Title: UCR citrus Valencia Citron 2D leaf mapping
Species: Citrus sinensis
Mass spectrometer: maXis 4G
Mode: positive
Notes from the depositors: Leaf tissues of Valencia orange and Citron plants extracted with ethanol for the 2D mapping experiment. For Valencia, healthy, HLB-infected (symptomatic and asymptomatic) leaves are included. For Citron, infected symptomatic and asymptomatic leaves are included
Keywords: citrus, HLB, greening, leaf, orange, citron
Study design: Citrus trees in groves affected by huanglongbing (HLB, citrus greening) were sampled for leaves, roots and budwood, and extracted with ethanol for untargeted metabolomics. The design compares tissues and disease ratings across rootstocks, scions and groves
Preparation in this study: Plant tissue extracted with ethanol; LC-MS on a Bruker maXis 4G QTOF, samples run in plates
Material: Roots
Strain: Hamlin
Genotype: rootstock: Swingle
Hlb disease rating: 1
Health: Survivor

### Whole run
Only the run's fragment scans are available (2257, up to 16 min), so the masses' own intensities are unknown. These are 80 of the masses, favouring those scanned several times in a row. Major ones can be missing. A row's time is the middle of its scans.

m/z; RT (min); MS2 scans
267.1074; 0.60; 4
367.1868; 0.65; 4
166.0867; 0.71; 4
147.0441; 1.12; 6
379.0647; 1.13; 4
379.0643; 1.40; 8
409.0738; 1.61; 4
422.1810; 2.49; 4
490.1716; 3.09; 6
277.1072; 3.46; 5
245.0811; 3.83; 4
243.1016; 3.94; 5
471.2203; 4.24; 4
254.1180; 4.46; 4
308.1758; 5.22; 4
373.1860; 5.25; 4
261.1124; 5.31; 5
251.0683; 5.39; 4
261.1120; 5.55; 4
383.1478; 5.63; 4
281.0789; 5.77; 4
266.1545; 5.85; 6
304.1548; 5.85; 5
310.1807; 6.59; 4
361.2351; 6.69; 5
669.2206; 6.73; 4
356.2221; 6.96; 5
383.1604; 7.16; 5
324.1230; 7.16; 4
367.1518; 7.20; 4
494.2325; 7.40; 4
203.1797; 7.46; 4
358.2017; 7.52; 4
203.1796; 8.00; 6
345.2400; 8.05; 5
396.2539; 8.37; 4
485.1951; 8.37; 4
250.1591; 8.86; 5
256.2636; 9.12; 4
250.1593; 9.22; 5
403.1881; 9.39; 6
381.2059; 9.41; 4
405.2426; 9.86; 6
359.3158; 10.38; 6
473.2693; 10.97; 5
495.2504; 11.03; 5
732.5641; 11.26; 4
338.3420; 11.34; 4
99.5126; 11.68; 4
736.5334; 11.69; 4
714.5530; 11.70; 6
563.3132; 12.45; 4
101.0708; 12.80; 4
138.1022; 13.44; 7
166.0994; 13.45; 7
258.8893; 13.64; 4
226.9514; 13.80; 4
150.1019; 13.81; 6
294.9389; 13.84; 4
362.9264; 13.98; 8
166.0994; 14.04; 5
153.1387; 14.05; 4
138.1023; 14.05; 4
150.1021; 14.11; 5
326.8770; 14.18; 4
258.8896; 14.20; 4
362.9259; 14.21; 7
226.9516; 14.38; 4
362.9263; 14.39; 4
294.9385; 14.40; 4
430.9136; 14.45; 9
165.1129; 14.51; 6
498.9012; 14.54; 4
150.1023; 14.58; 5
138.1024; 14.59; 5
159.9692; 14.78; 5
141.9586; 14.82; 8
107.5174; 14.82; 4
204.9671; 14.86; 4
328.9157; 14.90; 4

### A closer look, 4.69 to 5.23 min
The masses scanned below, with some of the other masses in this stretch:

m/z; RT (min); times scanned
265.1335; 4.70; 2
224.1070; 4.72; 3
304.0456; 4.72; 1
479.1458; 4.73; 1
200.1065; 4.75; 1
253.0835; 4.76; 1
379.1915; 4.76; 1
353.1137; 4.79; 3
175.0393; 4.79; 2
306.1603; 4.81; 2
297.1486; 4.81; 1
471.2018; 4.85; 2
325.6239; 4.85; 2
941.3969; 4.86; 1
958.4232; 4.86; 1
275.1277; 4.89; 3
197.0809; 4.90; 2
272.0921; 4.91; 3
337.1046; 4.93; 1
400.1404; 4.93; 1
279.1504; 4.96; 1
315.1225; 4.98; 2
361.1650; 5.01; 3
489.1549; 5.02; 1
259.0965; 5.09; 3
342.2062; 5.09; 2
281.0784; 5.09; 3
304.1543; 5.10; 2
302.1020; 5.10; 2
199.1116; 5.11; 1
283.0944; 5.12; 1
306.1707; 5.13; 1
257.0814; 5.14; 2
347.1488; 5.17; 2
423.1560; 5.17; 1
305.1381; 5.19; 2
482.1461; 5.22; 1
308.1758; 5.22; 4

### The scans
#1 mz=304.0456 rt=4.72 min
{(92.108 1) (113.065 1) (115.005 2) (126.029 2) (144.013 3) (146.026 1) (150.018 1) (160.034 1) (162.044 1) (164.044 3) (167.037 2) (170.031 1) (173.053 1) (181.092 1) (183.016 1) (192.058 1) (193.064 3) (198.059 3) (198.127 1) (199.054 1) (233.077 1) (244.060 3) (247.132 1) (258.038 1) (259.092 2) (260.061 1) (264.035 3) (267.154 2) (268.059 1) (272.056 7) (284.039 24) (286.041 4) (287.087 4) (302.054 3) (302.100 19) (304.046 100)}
[M+H]+ of C12H9ClF3N3O; best candidate, uncertain: Norflurazon, CNc1cnn(-c2cccc(C(F)(F)F)c2)c(=O)c1Cl.

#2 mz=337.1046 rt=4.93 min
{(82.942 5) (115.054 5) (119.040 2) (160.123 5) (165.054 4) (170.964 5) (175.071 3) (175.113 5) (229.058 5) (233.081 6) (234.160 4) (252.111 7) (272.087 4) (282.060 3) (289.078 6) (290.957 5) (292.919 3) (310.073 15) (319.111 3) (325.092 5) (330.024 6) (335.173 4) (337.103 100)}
Composition C18H18NaO5+; not identified further. Another ion of the same compound would help confirm this.

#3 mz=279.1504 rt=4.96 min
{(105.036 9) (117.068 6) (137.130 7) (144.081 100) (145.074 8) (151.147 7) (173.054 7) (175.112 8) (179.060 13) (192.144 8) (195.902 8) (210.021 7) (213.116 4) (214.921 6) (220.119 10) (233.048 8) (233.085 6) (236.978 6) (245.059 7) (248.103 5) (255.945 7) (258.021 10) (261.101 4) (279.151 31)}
C18H19N2O+; most likely C18H18N2O as [M+H]+. No structure assigned. This scan alone may not settle the call.
Peaks: 279.151 precursor; 179.060 C12H7N2+; 175.112 C12H15O+; 144.081 C10H10N+
Possible structures for C18H18N2O [M+H]+ (probability): N-[2-(1H-indol-3-yl)ethyl]-2-phenylacetamide, O=C(Cc1ccccc1)NCCc1c[nH]c2ccccc12 21%; other 79%

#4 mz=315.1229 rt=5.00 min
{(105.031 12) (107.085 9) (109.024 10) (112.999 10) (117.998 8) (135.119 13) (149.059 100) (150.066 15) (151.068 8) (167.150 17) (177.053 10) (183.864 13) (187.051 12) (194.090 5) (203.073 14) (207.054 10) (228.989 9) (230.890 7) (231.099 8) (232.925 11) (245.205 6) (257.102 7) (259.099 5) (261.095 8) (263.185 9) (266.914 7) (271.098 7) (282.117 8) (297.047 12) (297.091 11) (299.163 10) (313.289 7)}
Tentative composition C18H19O5+. Much of the strong signal is not assigned to this ion.

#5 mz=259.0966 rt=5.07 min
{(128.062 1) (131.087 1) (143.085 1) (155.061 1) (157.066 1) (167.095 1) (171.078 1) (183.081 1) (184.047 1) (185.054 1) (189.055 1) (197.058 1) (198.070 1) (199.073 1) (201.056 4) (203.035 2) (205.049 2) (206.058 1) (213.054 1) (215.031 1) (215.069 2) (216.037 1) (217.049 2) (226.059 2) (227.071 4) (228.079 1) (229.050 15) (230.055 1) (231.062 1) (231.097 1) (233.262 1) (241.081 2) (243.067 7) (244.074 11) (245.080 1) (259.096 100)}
Composition C15H15O4+; not identified further. Class: Coumarins and derivatives.
Peaks: 259.096 precursor; 245.080 C14H13O4+ (CH2 lost); 243.067 C14H11O4+ (CH4 lost); 229.050 C13H9O4+ (C2H6 lost); 227.071 C14H11O3+ (CH4O lost); 217.049 C12H9O4+ (C3H6 lost); 215.069 C13H11O3+ (C2H4O lost); 205.049 C11H9O4+ (C4H6 lost); 203.035 C11H7O4+ (C4H8 lost); 201.056 C12H9O3+ (C3H6O lost); 189.055 C11H9O3+ (C4H6O lost); 183.081 C13H11O+ (C2H4O3 lost)

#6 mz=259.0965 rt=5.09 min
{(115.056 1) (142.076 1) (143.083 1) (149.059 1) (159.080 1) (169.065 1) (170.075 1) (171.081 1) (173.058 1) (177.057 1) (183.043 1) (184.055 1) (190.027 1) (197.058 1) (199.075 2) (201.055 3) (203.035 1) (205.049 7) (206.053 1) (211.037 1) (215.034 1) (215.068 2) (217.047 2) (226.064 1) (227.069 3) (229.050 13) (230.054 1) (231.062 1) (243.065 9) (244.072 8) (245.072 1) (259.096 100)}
Composition C15H15O4+; not identified further. Class: Coumarins and derivatives.
Peaks: 259.096 precursor; 243.065 C14H11O4+ (CH4 lost); 229.050 C13H9O4+ (C2H6 lost); 227.069 C14H11O3+ (CH4O lost); 215.068 C13H11O3+ (C2H4O lost); 215.034 C12H7O4+ (C3H8 lost); 205.049 C11H9O4+ (C4H6 lost); 203.035 C11H7O4+ (C4H8 lost); 201.055 C12H9O3+ (C3H6O lost); 199.075 C13H11O2+ (C2H4O2 lost); 183.043 C12H7O2+ (C3H8O2 lost); 173.058 C11H9O2+ (C4H6O2 lost); 171.081 C12H11O+ (C3H4O3 lost); 169.065 C12H9O+ (C3H6O3 lost); 159.080 C11H11O+; 149.059 C9H9O2+; 115.056 C9H7+

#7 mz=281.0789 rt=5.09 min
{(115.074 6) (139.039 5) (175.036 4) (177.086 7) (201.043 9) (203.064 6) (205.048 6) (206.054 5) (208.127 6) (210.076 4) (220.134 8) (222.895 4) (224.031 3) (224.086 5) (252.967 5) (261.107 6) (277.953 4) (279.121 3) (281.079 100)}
Composition C15H14NaO4+; not identified further. Another ion of the same compound would help confirm this.

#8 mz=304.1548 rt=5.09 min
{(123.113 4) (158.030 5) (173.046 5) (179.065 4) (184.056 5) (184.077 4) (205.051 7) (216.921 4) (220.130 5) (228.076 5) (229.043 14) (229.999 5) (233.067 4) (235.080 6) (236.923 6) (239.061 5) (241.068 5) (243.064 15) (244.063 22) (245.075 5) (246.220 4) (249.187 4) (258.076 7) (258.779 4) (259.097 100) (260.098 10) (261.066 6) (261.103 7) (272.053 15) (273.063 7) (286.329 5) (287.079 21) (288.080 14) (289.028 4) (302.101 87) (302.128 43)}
Tentative composition C17H22NO4+. This scan alone may not settle the call. Much of the strong signal is not assigned to this ion.

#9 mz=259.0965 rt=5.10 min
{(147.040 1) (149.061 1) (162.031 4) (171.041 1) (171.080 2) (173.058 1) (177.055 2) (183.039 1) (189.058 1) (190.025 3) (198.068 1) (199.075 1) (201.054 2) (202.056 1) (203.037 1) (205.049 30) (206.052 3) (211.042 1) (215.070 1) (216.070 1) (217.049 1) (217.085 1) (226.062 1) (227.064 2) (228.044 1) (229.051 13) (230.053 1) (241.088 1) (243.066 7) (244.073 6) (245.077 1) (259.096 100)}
Composition C15H15O4+; not identified further.
Peaks: 259.096 precursor; 243.066 C14H11O4+ (CH4 lost); 229.051 C13H9O4+ (C2H6 lost); 205.049 C11H9O4+ (C4H6 lost); 201.054 C12H9O3+ (C3H6O lost); 177.055 C10H9O3+ (C5H6O lost); 171.080 C12H11O+ (C3H4O3 lost)

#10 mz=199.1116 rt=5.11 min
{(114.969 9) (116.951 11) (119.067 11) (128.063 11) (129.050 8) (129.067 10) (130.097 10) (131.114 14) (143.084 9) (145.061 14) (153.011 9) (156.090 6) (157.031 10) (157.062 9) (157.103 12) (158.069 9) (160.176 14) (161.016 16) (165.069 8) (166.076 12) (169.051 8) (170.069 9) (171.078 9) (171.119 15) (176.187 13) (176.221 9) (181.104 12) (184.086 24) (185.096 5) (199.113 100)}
Composition C14H15O+; not identified further. This scan alone may not settle the call.

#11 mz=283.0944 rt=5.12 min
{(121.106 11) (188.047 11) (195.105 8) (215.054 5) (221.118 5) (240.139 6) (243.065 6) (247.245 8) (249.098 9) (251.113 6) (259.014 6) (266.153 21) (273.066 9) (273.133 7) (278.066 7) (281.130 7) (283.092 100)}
Composition C15H16NaO4+; not identified further. Another ion of the same compound would help confirm this.

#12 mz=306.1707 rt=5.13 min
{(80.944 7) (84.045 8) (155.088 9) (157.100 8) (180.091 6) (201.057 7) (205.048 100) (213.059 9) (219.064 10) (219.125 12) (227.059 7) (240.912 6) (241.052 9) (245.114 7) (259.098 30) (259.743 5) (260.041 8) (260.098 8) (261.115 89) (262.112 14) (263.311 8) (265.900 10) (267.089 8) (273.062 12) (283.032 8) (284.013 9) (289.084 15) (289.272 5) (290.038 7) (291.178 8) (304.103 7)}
Tentative composition C17H24NO4+. This scan alone may not settle the call.

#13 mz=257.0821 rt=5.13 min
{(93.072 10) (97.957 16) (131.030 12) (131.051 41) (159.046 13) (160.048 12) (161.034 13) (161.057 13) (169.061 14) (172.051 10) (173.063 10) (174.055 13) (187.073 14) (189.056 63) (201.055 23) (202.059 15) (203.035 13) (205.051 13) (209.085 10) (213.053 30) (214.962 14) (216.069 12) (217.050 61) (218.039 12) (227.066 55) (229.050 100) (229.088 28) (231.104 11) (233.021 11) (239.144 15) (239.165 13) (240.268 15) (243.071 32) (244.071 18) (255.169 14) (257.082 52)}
Tentative composition C15H13O4+.

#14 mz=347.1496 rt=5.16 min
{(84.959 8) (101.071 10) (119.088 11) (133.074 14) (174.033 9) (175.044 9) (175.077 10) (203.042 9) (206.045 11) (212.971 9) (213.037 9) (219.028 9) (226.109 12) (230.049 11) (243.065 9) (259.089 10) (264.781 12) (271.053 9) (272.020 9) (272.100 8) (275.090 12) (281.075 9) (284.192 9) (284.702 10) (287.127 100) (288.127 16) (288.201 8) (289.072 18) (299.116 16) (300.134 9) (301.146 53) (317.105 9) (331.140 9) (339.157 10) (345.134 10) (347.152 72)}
[M+H]+ of C19H22O6, probably COc1cc2c(c3oc(=O)c(CCC(=O)O)c(C)c13)CCC(C)(C)O2.
Peaks: 347.152 precursor; 317.105 C17H17O6+ (C2H6 lost); 301.146 C18H21O4+ (CH2O2 lost); 289.072 C15H13O6+ (C4H10 lost); 287.127 C17H19O4+ from *Cc1c(C)c2c(OC)cc3c(c2oc1=O)CCC(C)(C)O3; 275.090 C15H15O5+ (C4H8O lost); 243.065 C14H11O4+; 219.028 C11H7O5+; 175.077 C11H11O2+
Possible structures for C19H22O6 [M+H]+ (probability): COc1cc2c(c3oc(=O)c(CCC(=O)O)c(C)c13)CCC(C)(C)O2 71%; other 29%

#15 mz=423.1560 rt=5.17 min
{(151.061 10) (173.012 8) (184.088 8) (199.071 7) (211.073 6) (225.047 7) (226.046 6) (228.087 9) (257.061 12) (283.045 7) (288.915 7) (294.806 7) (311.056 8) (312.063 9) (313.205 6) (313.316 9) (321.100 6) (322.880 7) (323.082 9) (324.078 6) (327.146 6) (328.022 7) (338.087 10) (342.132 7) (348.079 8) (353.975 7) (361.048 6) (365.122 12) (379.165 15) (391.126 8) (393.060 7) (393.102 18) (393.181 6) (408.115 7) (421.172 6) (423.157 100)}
Tentative composition C23H23N2O6+. This scan alone may not settle the call.
Peaks: 423.157 precursor; 391.126 C22H19N2O5+ (CH4O lost); 379.165 C22H23N2O4+ (CO2 lost); 342.132 C19H20NO5+ (C4H3NO lost); 323.082 C21H11N2O2+; 311.056 C17H11O6+; 228.087 C10H14NO5+; 211.073 C9H11N2O4+; 199.071 C8H11N2O4+; 151.061 C5H11O5+

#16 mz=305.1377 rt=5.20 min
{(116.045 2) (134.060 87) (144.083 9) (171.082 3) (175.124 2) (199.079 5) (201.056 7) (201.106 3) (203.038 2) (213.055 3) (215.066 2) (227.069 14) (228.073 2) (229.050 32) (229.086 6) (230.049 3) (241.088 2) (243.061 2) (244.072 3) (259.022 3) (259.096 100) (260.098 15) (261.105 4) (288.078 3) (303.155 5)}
C17H21O5+; most likely C17H20O5 as [M+H]+. No structure assigned. Much of the strong signal is not assigned to this ion.

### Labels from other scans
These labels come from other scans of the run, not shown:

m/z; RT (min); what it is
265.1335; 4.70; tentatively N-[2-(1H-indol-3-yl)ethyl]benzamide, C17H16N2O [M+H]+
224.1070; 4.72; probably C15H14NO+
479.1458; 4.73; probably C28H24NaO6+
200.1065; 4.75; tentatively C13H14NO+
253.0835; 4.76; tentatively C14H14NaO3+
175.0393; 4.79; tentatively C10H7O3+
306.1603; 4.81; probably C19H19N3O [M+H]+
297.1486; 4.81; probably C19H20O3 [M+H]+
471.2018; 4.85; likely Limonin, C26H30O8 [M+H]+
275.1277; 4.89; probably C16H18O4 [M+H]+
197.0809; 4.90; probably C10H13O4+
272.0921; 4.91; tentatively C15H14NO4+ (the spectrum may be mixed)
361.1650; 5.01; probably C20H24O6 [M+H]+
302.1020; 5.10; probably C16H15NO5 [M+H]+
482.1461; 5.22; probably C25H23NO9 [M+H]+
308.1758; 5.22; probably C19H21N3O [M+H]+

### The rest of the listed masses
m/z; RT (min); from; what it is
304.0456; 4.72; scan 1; tentatively Norflurazon, C12H9ClF3N3O [M+H]+
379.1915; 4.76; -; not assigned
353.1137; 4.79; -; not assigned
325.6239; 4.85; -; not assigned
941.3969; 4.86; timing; probably [2M+H]+ of the molecule that gives 471.2018 (likely Limonin)
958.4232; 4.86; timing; probably [2M+NH4]+ of the molecule that gives 471.2018 (likely Limonin)
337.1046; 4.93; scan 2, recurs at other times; probably C18H18NaO5+ (perhaps background, or a peak's tail)
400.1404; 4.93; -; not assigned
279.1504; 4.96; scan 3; probably C18H18N2O [M+H]+
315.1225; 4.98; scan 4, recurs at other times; tentatively C18H19O5+ (the spectrum may be mixed) (perhaps background, or a peak's tail)
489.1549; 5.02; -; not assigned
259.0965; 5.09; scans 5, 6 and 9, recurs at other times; C15H15O4+ (perhaps background, or a peak's tail)
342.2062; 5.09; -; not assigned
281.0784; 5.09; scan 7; probably C15H14NaO4+
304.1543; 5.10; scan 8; tentatively C17H22NO4+ (the spectrum may be mixed)
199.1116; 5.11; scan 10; probably C14H15O+
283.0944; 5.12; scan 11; probably C15H16NaO4+
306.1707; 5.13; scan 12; tentatively C17H24NO4+
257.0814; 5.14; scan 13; tentatively C15H13O4+
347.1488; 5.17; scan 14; likely COc1cc2c(c3oc(=O)c(CCC(=O)O)c(C)c13)CCC(C)(C)O2, C19H22O6 [M+H]+
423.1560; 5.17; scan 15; tentatively C23H23N2O6+
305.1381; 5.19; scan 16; probably C17H20O5 [M+H]+ (the spectrum may be mixed)

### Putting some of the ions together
- At 4.85 min, 3 masses probably come from one molecule, likely Limonin (C26H30O8): 471.2018 [M+H]+, 941.3969 [2M+H]+ and 958.4232 [2M+NH4]+.